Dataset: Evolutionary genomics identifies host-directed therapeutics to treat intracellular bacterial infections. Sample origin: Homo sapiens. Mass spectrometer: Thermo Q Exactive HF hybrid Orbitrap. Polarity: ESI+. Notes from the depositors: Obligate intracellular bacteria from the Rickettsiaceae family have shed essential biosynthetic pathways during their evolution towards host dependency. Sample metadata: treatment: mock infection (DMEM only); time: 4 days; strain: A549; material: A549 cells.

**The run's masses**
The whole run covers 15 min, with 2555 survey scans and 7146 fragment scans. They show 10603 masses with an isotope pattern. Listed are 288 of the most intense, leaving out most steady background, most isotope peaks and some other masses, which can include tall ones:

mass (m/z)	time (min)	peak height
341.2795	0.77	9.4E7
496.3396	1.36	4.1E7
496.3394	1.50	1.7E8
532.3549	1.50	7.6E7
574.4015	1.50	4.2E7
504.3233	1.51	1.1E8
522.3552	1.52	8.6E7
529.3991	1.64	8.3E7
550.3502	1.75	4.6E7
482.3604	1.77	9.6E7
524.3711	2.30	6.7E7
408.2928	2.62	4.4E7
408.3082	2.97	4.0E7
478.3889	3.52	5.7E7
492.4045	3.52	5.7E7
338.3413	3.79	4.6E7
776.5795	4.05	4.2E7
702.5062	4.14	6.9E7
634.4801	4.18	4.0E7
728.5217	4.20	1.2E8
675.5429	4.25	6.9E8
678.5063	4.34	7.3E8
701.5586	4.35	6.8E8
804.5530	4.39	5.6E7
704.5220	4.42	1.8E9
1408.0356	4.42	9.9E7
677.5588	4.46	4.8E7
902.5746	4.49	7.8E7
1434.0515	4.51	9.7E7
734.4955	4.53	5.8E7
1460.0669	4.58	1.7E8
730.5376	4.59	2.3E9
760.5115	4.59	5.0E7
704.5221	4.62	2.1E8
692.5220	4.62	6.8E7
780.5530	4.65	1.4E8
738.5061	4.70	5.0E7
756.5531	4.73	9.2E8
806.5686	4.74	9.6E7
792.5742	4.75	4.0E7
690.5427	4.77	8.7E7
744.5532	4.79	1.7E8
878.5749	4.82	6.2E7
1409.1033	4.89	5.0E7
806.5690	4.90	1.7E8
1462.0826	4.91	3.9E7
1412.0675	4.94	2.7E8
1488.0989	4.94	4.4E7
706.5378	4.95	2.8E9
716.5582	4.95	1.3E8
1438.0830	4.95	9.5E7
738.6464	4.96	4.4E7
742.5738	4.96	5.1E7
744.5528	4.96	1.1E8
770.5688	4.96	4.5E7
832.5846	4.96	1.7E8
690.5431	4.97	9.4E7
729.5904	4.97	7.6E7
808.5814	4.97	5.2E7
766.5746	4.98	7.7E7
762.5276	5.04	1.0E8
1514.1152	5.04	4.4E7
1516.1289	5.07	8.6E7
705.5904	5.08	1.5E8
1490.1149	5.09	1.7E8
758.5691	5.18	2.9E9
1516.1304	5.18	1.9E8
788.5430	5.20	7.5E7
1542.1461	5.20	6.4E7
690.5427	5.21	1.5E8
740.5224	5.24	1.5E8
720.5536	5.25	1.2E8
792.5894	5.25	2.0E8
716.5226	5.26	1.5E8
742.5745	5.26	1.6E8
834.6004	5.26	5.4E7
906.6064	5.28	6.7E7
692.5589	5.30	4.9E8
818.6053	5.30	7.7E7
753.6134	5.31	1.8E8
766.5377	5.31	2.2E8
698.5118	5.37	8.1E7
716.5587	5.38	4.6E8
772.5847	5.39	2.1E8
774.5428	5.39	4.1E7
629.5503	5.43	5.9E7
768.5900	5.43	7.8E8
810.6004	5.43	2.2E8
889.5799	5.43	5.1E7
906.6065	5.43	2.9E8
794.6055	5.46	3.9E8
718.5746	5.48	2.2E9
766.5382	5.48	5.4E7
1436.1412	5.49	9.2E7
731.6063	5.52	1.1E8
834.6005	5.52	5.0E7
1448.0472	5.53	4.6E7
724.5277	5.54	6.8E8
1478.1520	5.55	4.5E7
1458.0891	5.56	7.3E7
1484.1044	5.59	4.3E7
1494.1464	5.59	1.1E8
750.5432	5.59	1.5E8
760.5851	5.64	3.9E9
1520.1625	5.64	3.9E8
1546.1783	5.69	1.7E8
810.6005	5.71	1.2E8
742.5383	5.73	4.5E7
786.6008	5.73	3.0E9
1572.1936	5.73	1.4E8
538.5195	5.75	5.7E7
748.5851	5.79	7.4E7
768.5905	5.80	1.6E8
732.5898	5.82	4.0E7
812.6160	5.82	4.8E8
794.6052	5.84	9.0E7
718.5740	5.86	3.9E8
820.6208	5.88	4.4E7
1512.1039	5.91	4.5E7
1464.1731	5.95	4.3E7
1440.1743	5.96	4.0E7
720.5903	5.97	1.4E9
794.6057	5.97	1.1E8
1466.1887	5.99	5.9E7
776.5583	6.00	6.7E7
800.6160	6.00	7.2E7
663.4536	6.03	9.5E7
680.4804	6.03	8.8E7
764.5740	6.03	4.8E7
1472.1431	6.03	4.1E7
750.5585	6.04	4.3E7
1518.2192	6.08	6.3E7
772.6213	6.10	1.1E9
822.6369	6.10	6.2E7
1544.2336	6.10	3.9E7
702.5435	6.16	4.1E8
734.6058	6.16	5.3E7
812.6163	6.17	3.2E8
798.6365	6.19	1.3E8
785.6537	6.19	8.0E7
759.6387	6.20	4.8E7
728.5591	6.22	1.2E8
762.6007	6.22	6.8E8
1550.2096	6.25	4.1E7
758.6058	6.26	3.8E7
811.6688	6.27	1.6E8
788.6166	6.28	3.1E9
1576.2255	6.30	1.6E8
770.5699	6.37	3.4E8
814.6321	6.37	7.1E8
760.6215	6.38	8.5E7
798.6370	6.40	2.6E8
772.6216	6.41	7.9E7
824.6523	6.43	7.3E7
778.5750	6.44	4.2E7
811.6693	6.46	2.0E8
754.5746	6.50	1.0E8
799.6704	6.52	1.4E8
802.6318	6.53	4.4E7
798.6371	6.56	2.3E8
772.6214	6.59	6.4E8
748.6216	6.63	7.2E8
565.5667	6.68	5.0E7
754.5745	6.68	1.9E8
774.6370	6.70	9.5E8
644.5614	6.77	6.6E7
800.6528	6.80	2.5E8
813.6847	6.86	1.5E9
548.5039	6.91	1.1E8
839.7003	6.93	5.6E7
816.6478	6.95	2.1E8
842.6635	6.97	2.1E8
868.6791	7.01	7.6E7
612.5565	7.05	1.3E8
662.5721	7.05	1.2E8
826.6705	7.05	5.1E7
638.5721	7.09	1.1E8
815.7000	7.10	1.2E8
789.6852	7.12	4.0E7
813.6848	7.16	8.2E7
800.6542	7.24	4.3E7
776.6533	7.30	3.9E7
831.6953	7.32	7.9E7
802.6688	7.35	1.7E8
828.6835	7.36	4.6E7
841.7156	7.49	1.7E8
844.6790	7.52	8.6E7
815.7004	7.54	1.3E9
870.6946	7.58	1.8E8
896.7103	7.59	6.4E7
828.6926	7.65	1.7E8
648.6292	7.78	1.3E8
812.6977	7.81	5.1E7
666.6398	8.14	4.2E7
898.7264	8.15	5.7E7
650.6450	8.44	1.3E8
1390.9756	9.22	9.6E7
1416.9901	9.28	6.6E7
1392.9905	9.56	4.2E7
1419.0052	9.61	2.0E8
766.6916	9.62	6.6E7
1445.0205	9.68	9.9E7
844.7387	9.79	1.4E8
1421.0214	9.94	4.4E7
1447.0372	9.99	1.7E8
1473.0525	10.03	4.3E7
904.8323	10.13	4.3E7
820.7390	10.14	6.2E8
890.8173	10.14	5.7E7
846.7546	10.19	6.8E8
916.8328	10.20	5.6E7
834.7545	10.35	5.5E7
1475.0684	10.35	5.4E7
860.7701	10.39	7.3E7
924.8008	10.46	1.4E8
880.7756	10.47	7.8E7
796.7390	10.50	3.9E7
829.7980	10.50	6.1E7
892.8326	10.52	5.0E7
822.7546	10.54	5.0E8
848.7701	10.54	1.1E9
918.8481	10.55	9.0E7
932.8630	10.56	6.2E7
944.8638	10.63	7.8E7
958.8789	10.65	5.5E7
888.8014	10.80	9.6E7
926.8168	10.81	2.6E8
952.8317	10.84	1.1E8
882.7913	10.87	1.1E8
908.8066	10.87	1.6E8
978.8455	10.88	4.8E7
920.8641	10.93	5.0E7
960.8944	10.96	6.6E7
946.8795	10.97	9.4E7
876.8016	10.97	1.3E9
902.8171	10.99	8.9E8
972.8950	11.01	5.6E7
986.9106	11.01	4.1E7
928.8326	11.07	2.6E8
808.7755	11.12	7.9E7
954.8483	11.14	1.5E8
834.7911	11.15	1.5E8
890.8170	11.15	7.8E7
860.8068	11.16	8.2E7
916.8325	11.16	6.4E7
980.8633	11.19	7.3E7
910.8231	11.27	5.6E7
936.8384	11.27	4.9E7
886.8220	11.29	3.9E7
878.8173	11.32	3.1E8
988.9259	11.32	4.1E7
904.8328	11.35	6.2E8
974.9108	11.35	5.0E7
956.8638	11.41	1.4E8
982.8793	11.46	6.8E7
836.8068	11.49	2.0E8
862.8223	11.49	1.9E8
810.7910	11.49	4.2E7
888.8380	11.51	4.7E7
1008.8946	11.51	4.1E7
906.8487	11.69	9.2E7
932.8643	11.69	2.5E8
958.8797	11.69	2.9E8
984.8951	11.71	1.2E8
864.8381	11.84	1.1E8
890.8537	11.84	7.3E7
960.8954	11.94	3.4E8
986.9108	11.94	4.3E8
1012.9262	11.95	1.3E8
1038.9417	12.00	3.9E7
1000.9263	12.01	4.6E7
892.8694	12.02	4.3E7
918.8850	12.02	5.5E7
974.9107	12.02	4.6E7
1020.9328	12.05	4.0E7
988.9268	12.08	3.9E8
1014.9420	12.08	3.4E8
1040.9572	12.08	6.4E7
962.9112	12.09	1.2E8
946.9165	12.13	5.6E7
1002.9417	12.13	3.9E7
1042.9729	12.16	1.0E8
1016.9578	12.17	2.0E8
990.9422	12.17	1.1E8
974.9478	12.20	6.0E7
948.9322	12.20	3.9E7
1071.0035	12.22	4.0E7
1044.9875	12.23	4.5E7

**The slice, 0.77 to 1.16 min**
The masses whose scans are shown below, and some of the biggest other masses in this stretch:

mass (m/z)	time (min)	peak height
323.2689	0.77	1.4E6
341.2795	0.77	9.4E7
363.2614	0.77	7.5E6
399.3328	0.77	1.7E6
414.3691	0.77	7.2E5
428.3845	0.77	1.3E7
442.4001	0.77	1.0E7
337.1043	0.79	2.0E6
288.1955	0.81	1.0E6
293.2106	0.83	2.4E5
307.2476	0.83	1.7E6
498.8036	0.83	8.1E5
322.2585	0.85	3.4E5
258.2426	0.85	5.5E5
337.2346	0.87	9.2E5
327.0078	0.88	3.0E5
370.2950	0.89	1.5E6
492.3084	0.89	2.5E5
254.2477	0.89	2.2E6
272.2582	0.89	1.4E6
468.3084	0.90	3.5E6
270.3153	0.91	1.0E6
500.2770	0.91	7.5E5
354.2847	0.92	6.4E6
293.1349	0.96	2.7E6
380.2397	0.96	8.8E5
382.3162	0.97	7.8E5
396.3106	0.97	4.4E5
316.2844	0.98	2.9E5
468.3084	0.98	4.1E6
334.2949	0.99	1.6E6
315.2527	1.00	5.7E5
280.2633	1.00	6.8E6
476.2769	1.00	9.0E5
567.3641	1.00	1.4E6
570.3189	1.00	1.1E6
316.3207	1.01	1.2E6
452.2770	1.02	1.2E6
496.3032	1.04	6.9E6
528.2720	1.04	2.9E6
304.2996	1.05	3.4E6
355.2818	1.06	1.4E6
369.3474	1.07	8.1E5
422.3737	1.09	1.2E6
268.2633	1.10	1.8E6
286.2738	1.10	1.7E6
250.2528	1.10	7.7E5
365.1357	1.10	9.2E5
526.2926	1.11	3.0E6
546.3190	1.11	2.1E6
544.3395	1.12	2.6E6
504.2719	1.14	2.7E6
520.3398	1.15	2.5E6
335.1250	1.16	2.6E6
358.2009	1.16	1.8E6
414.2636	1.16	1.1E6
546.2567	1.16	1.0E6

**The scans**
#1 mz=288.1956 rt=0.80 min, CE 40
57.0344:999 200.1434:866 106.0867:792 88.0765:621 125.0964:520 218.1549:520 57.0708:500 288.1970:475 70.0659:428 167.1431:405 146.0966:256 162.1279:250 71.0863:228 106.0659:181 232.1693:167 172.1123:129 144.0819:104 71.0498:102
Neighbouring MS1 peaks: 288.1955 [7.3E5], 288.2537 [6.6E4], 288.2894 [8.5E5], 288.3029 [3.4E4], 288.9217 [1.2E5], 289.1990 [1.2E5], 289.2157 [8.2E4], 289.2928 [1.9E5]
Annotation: Ion formula C18H26NO2+; adduct and structure open. Estimated probability 0.94.
Annotated peaks:
  57.0344 = C3H5O+
  57.0708 = C4H9+
  70.0659 = C4H8N+
  71.0498 = C4H7O+
  71.0863 = C5H11+
  88.0765 = C4H10NO+
  106.0659 = C7H8N+
  106.0867 = C4H12NO2+
  125.0964 = C8H13O+
  144.0819 = C10H10N+
  146.0966 = C10H12N+
  162.1279 = C11H16N+
  167.1431 = C11H19O+
  172.1123 = C12H14N+
  218.1549 = C14H20NO+
  288.1970 = precursor

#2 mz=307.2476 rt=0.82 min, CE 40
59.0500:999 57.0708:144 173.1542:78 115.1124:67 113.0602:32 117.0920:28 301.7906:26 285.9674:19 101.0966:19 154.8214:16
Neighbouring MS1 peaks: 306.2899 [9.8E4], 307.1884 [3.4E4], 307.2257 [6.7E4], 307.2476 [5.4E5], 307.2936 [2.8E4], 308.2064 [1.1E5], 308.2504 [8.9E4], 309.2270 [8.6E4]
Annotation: Ion C16H35O5+, likely [M+H]+ of C16H34O5; structure open. Estimated probability 0.99.
Annotated peaks:
  57.0708 = C4H9+
  59.0500 = C3H7O+
  115.1124 = C7H15O+
  173.1542 = C10H21O2+

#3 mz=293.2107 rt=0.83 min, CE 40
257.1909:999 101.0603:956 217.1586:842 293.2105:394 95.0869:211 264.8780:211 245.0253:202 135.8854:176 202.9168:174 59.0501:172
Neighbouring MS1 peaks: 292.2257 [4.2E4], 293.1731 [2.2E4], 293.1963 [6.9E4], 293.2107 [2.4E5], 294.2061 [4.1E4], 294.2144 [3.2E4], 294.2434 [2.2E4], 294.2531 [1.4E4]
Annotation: Mass differences fit 2 H2O to 257.1909. Low-mass fragments fit 101.0603 C5H9O2+.

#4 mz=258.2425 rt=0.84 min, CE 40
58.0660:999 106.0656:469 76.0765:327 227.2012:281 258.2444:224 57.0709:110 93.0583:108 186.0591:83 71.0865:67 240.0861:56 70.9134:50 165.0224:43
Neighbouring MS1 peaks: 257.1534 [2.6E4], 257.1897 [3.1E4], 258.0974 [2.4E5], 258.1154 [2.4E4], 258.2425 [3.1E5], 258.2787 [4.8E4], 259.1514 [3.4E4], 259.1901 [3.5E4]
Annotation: Ion C15H32NO2+, likely [M+H]+ of C15H31NO2; structure open. Estimated probability 0.98.
Possible structures for C15H31NO2 [M+H]+ (probability):
  N-(2-hydroxyethyl)-N-methyldodecanamide, CCCCCCCCCCCC(=O)N(C)CCO 0.10
  none of these 0.90
Annotated peaks:
  57.0709 = C4H9+
  58.0660 = C3H8N+
  71.0865 = C5H11+
  76.0765 = C3H10NO+
  227.2012 = C14H27O2+
  258.2444 = precursor

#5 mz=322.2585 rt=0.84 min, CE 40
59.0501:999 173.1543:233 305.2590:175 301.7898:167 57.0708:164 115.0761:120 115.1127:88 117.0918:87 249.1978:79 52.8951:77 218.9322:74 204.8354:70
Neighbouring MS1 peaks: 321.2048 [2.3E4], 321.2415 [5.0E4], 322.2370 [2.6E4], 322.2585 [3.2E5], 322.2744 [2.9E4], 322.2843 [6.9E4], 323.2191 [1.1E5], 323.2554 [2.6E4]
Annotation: Ion C16H36NO5+, likely [M+NH4]+ of C16H32O5; structure open. Estimated probability 0.95.
Annotated peaks:
  57.0708 = C4H9+
  59.0501 = C3H7O+
  115.0761 = C6H11O2+
  115.1127 = C7H15O+
  117.0918 = C6H13O2+
  173.1543 = C10H21O2+

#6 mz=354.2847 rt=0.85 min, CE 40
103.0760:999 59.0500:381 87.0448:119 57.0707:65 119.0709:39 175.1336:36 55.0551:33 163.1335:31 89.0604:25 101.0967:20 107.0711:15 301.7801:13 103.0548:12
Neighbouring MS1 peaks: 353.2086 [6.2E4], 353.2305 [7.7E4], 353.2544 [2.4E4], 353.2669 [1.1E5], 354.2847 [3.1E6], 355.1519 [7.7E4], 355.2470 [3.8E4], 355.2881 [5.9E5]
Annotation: Ion C17H40NO6+, likely [M+NH4]+ of C17H36O6; structure open. Estimated probability 0.95.
Possible structures for C17H36O6 [M+NH4]+ (probability):
  CCCCOCCOCCOCOCCOCCOCCCC 0.38
  none of these 0.62
Annotated peaks:
  57.0707 = C4H9+
  59.0500 = C3H7O+
  87.0448 = C4H7O2+
  103.0760 = C5H11O2+

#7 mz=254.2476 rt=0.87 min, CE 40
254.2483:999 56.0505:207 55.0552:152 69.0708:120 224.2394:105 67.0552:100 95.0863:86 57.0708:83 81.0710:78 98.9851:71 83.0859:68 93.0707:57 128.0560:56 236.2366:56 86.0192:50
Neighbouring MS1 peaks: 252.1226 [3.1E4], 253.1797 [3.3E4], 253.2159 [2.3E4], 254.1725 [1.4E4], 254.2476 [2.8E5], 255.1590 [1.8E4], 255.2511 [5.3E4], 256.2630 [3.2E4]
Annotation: Ion formula C16H32NO+; adduct and structure open. Estimated probability 1.00.
Annotated peaks:
  55.0552 = C4H7+
  56.0505 = C3H6N+
  57.0708 = C4H9+
  67.0552 = C5H7+
  69.0708 = C5H9+
  81.0710 = C6H9+
  83.0859 = C6H11+
  93.0707 = C7H9+
  95.0863 = C7H11+
  224.2394 = C15H30N+
  254.2483 = precursor

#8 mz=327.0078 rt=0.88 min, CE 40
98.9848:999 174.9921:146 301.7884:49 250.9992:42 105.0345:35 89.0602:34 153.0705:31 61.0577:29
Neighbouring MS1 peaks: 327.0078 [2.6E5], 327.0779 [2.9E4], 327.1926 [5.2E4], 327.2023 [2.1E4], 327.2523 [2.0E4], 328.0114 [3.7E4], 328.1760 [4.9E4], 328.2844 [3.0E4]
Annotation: Ion formula probably C9H19Cl3O4P+. Estimated probability 0.88. Class: Organic phosphoric acids and derivatives.

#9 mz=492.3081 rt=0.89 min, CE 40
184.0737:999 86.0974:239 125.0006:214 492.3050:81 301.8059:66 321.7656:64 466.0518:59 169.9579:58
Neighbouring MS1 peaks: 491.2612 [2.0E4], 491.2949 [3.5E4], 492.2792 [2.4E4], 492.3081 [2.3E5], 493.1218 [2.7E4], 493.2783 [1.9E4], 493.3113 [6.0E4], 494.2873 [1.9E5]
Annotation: Ion C24H47NO7P+, likely [M+H]+ of C24H46NO7P; structure open. Estimated probability 0.85. Class: Glycerophospholipids.
Annotated peaks:
  86.0974 = C5H12N+
  125.0006 = C2H6O4P+
  184.0737 = C5H15NO4P+

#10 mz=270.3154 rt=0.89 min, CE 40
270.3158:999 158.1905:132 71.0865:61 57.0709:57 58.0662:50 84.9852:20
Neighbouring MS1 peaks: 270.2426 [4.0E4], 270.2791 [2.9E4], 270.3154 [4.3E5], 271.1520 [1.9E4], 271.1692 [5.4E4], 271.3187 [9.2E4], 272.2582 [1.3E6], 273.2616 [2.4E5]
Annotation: Ion formula C18H40N+; adduct and structure open. Estimated probability 1.00.
Possible structures for C18H40N [M]+ (probability):
  Dimethyldioctylammonium, CCCCCCCC[N+](C)(C)CCCCCCCC 0.22
  none of these 0.78
Annotated peaks:
  57.0709 = C4H9+
  58.0662 = C3H8N+
  71.0865 = C5H11+
  158.1905 = C10H24N+
  270.3158 = precursor

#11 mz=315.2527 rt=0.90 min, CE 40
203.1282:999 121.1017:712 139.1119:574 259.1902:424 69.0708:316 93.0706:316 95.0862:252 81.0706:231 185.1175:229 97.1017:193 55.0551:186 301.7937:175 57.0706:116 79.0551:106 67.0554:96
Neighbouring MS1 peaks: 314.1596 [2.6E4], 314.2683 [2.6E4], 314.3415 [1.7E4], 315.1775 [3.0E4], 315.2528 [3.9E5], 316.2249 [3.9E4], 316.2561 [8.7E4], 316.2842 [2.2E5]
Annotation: Neutral formula C18H34O4 ([M+H]+); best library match Dibutyl sebacate, SMILES CCCCOC(=O)CCCCCCCCC(=O)OCCCC.
Annotated peaks:
  55.0551 = C4H7+
  57.0706 = C4H9+
  67.0554 = C5H7+
  69.0708 = C5H9+
  79.0551 = C6H7+
  81.0706 = C6H9+
  93.0706 = C7H9+
  95.0862 = C7H11+
  97.1017 = C7H13+
  121.1017 = C9H13+
  139.1119 = C9H15O+
  185.1175 = C10H17O3+
  203.1282 = C10H19O4+

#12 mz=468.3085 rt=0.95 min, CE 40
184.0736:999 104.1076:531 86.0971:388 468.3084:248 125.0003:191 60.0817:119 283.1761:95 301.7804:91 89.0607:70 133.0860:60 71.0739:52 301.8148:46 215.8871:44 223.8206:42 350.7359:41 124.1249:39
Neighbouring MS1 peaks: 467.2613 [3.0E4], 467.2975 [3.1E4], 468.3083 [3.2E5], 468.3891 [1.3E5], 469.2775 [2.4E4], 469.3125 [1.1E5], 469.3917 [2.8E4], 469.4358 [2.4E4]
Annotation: Lipid: LPC 14:0 (C22H46NO7P, [M+H]+). Branching and the place of the chain on the backbone are not determined.
Annotated peaks:
  60.0817 = C3H10N+
  86.0971 = C5H12N+
  89.0607 = C4H9O2+
  104.1076 = C5H14NO+
  125.0003 = C2H6O4P+
  133.0860 = C6H13O3+
  184.0736 = C5H15NO4P+
  468.3084 = precursor

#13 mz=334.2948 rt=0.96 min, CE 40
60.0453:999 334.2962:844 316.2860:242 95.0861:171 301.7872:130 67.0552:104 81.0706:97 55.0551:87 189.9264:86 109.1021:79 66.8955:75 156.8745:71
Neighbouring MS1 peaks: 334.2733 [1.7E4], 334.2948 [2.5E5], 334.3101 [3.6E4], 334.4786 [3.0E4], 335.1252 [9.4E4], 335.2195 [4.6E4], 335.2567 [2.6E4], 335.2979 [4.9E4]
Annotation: Ion C18H40NO4+, likely [M+H]+ of C18H39NO4; structure open. Estimated probability 0.96.
Annotated peaks:
  55.0551 = C4H7+
  60.0453 = C2H6NO+
  67.0552 = C5H7+
  81.0706 = C6H9+
  95.0861 = C7H11+
  109.1021 = C8H13+
  316.2860 = C18H38NO3+
  334.2962 = precursor

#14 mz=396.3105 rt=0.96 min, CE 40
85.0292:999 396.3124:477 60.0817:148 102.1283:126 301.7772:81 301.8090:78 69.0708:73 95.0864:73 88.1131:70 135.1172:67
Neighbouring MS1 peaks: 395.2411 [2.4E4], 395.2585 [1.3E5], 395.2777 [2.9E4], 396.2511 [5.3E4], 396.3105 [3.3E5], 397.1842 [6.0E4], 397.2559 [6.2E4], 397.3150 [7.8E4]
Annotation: Ion formula C23H42NO4+; adduct and structure open. Estimated probability 1.00.
Annotated peaks:
  60.0817 = C3H10N+
  69.0708 = C5H9+
  85.0292 = C4H5O2+
  88.1131 = C5H14N+
  95.0864 = C7H11+
  102.1283 = C6H16N+
  135.1172 = C10H15+
  396.3124 = precursor

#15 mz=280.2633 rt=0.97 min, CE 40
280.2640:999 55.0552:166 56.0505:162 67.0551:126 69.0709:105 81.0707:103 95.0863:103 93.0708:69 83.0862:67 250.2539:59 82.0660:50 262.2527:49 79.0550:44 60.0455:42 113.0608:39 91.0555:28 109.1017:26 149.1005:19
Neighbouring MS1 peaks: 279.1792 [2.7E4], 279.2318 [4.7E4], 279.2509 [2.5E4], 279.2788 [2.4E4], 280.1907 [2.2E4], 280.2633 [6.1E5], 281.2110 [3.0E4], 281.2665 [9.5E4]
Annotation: Ion formula C18H34NO+; adduct and structure open. Estimated probability 0.98.
Annotated peaks:
  55.0552 = C4H7+
  56.0505 = C3H6N+
  60.0455 = C2H6NO+
  67.0551 = C5H7+
  69.0709 = C5H9+
  79.0550 = C6H7+
  81.0707 = C6H9+
  82.0660 = C5H8N+
  83.0862 = C6H11+
  91.0555 = C7H7+
  93.0708 = C7H9+
  95.0863 = C7H11+
  109.1017 = C8H13+
  250.2539 = C17H32N+
  280.2640 = precursor

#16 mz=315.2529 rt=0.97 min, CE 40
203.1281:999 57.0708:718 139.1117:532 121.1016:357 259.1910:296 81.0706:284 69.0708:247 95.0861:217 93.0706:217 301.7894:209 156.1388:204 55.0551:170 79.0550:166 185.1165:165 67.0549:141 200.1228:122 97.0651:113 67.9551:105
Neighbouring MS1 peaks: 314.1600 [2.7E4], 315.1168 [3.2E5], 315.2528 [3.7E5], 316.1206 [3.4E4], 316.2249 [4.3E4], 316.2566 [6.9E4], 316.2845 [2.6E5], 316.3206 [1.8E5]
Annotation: Ion C18H35O4+, likely [M+H]+ of C18H34O4; structure open. Estimated probability 0.95. Class: Fatty Acyls.
Possible structures for C18H34O4 [M+H]+ (probability):
  10-(2-ethylhexoxy)-10-oxodecanoic acid, CCCCC(CC)COC(=O)CCCCCCCCC(=O)O 0.13
  Dibutyl sebacate, CCCCOC(=O)CCCCCCCCC(=O)OCCCC 0.10
  10-octoxy-10-oxodecanoic acid, CCCCCCCCOC(=O)CCCCCCCCC(=O)O 0.05
  none of these 0.72
Annotated peaks:
  55.0551 = C4H7+
  57.0708 = C4H9+
  67.0549 = C5H7+
  69.0708 = C5H9+
  79.0550 = C6H7+
  81.0706 = C6H9+
  93.0706 = C7H9+
  95.0861 = C7H11+
  97.0651 = C6H9O+
  121.1016 = C9H13+
  139.1117 = C9H15O+
  203.1281 = C10H19O4+
  259.1910 = C14H27O4+

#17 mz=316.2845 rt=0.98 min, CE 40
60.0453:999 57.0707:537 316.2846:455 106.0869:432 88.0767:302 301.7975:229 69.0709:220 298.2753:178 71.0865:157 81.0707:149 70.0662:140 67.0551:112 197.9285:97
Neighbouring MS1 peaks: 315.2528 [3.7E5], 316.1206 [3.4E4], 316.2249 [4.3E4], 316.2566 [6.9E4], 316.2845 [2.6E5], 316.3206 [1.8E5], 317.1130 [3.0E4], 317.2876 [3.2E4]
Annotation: Ion formula C18H38NO3+; adduct and structure open. Estimated probability 0.99.
Annotated peaks:
  57.0707 = C4H9+
  60.0453 = C2H6NO+
  67.0551 = C5H7+
  69.0709 = C5H9+
  70.0662 = C4H8N+
  71.0865 = C5H11+
  81.0707 = C6H9+
  88.0767 = C4H10NO+
  106.0869 = C4H12NO2+
  298.2753 = C18H36NO2+
  316.2846 = precursor

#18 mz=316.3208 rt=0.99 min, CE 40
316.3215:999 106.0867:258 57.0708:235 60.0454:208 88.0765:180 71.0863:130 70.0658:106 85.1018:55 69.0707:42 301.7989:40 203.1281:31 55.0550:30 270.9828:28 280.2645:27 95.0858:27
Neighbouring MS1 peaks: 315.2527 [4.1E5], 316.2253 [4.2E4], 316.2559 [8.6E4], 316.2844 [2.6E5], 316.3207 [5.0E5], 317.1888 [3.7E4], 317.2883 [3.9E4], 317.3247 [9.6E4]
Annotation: Ion formula C19H42NO2+; adduct and structure open. Estimated probability 1.00.
Annotated peaks:
  55.0550 = C4H7+
  57.0708 = C4H9+
  69.0707 = C5H9+
  71.0863 = C5H11+
  85.1018 = C6H13+
  95.0858 = C7H11+
  316.3215 = precursor

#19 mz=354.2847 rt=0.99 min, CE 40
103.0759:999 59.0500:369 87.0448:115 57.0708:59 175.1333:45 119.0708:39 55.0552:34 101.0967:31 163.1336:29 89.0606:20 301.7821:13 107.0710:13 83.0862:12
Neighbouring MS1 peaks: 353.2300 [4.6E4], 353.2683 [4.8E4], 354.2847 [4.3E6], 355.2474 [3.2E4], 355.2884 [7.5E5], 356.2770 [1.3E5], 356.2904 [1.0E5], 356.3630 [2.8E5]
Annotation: Ion C17H40NO6+, likely [M+NH4]+ of C17H36O6; structure open. Estimated probability 0.95.
Possible structures for C17H36O6 [M+NH4]+ (probability):
  CCCCOCCOCCOCOCCOCCOCCCC 0.38
  none of these 0.62
Annotated peaks:
  57.0708 = C4H9+
  59.0500 = C3H7O+
  87.0448 = C4H7O2+
  103.0759 = C5H11O2+
  175.1333 = C9H19O3+

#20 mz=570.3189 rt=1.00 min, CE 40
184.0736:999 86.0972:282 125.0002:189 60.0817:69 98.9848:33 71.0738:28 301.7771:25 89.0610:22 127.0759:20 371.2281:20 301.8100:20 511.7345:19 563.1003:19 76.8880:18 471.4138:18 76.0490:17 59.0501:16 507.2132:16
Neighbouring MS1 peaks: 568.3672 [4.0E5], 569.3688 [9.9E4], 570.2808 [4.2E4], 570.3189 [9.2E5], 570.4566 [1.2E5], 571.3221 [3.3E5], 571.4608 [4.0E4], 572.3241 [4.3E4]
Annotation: Ion formula C29H49NO8P+; adduct and structure open. Estimated probability 0.96.
Annotated peaks:
  60.0817 = C3H10N+
  86.0972 = C5H12N+
  125.0002 = C2H6O4P+
  184.0736 = C5H15NO4P+

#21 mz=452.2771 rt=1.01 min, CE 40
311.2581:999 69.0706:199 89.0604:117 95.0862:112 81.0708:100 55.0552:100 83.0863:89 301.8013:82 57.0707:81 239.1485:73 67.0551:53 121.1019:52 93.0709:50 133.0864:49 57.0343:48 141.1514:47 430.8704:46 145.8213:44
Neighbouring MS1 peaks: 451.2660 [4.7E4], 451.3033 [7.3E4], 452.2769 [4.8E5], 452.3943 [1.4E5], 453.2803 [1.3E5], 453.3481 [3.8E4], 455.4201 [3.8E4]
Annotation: lysophosphatidylethanolamine; LPE 16:1; C21H42NO7P; [M+H]+. The chain is known only by its carbons and double bonds.
Annotated peaks:
  55.0552 = C4H7+
  57.0343 = C3H5O+
  57.0707 = C4H9+
  67.0551 = C5H7+
  69.0706 = C5H9+
  81.0708 = C6H9+
  83.0863 = C6H11+
  89.0604 = C4H9O2+
  93.0709 = C7H9+
  95.0862 = C7H11+
  121.1019 = C9H13+
  133.0864 = C6H13O3+

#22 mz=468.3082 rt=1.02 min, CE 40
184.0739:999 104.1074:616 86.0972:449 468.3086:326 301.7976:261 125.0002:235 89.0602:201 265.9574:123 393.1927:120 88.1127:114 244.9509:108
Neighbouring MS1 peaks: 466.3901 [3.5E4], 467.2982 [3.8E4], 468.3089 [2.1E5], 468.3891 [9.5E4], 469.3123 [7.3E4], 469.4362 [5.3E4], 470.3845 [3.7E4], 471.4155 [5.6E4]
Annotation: Lipid: LPC 14:0 (C22H46NO7P, [M+H]+).
Annotated peaks:
  86.0972 = C5H12N+
  88.1127 = C5H14N+
  89.0602 = C4H9O2+
  104.1074 = C5H14NO+
  125.0002 = C2H6O4P+
  184.0739 = C5H15NO4P+
  468.3086 = precursor

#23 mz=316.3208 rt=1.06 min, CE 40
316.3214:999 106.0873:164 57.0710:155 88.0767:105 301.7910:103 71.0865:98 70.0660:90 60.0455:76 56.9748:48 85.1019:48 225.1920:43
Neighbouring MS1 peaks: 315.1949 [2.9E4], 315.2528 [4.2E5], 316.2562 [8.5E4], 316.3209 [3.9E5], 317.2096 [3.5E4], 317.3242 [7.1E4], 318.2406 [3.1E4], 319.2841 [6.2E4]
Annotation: Ion formula C19H42NO2+; adduct and structure open. Estimated probability 1.00.
Annotated peaks:
  57.0710 = C4H9+
  71.0865 = C5H11+
  85.1019 = C6H13+
  316.3214 = precursor

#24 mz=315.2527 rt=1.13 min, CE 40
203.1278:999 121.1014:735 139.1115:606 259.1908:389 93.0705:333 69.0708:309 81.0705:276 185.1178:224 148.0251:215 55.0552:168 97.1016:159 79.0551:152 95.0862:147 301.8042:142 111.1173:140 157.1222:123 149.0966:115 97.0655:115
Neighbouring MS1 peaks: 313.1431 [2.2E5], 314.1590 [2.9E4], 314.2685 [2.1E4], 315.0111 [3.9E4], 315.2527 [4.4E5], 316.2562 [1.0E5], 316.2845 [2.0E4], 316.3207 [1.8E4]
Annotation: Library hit: Dibutyl sebacate; C18H34O4; [M+H]+; CCCCOC(=O)CCCCCCCCC(=O)OCCCC. A positional isomer or stereoisomer could give the same spectrum.
Annotated peaks:
  55.0552 = C4H7+
  69.0708 = C5H9+
  79.0551 = C6H7+
  81.0705 = C6H9+
  93.0705 = C7H9+
  95.0862 = C7H11+
  97.0655 = C6H9O+
  97.1016 = C7H13+
  111.1173 = C8H15+
  121.1014 = C9H13+
  149.0966 = C10H13O+
  185.1178 = C10H17O3+

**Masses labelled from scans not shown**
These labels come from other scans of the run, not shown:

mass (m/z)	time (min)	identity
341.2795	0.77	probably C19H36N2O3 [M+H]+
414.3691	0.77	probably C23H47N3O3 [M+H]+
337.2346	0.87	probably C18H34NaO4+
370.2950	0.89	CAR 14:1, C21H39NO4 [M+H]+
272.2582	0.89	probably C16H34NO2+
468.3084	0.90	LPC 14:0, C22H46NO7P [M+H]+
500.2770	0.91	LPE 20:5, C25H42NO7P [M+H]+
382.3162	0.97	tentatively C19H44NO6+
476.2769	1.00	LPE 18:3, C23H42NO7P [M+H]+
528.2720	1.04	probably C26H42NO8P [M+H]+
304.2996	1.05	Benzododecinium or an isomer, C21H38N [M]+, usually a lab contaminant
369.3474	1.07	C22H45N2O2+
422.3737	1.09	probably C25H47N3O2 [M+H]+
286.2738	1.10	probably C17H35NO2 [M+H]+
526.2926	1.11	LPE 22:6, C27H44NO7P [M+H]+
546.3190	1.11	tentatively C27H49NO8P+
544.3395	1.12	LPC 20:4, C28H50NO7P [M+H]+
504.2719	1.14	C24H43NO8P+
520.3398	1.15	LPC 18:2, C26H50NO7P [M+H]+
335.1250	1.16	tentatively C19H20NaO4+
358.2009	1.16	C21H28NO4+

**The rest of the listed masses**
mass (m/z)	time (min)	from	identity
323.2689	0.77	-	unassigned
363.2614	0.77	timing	probably [M+Na]+ of the molecule that gives 341.2795 (C19H36N2O3)
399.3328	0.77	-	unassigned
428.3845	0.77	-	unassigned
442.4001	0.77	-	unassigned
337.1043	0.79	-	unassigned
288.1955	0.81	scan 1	C18H26NO2+
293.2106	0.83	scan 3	unassigned
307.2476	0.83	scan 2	probably C16H34O5 [M+H]+
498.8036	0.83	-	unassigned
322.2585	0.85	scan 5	probably C16H32O5 [M+NH4]+
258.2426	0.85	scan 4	probably C15H31NO2 [M+H]+
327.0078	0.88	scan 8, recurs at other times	tentatively C9H19Cl3O4P+ (perhaps background, or a peak's tail)
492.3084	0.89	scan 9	probably C24H46NO7P [M+H]+
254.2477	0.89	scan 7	C16H32NO+
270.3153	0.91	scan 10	C18H40N+
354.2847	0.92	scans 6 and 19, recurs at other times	probably C17H36O6 [M+NH4]+ (perhaps background, or a peak's tail)
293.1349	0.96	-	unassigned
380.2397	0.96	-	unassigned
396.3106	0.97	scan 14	C23H42NO4+
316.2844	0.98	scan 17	C18H38NO3+
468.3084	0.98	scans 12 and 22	LPC 14:0, C22H46NO7P [M+H]+
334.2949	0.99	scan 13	probably C18H39NO4 [M+H]+
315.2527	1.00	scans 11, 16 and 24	putatively Dibutyl sebacate, C18H34O4 [M+H]+, usually a lab contaminant
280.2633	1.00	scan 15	C18H34NO+
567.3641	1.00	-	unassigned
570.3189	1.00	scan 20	C29H49NO8P+
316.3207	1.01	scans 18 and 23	C19H42NO2+
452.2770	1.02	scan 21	LPE 16:1, C21H42NO7P [M+H]+
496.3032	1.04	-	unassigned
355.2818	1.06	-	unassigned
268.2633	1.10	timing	probably [M+H-H2O]+ of the molecule that gives 286.2738 (C17H35NO2)
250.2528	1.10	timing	probably [M+H-2H2O]+ of the molecule that gives 286.2738 (C17H35NO2)
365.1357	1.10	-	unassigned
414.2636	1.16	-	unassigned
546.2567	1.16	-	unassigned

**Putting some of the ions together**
- At 0.77 min, 2 masses probably come from one molecule, C19H36N2O3: 341.2795 [M+H]+ and 363.2614 [M+Na]+.
- At 1.10 min, 3 masses probably come from one molecule, C17H35NO2: 286.2738 [M+H]+, 268.2633 [M+H-H2O]+ and 250.2528 [M+H-2H2O]+.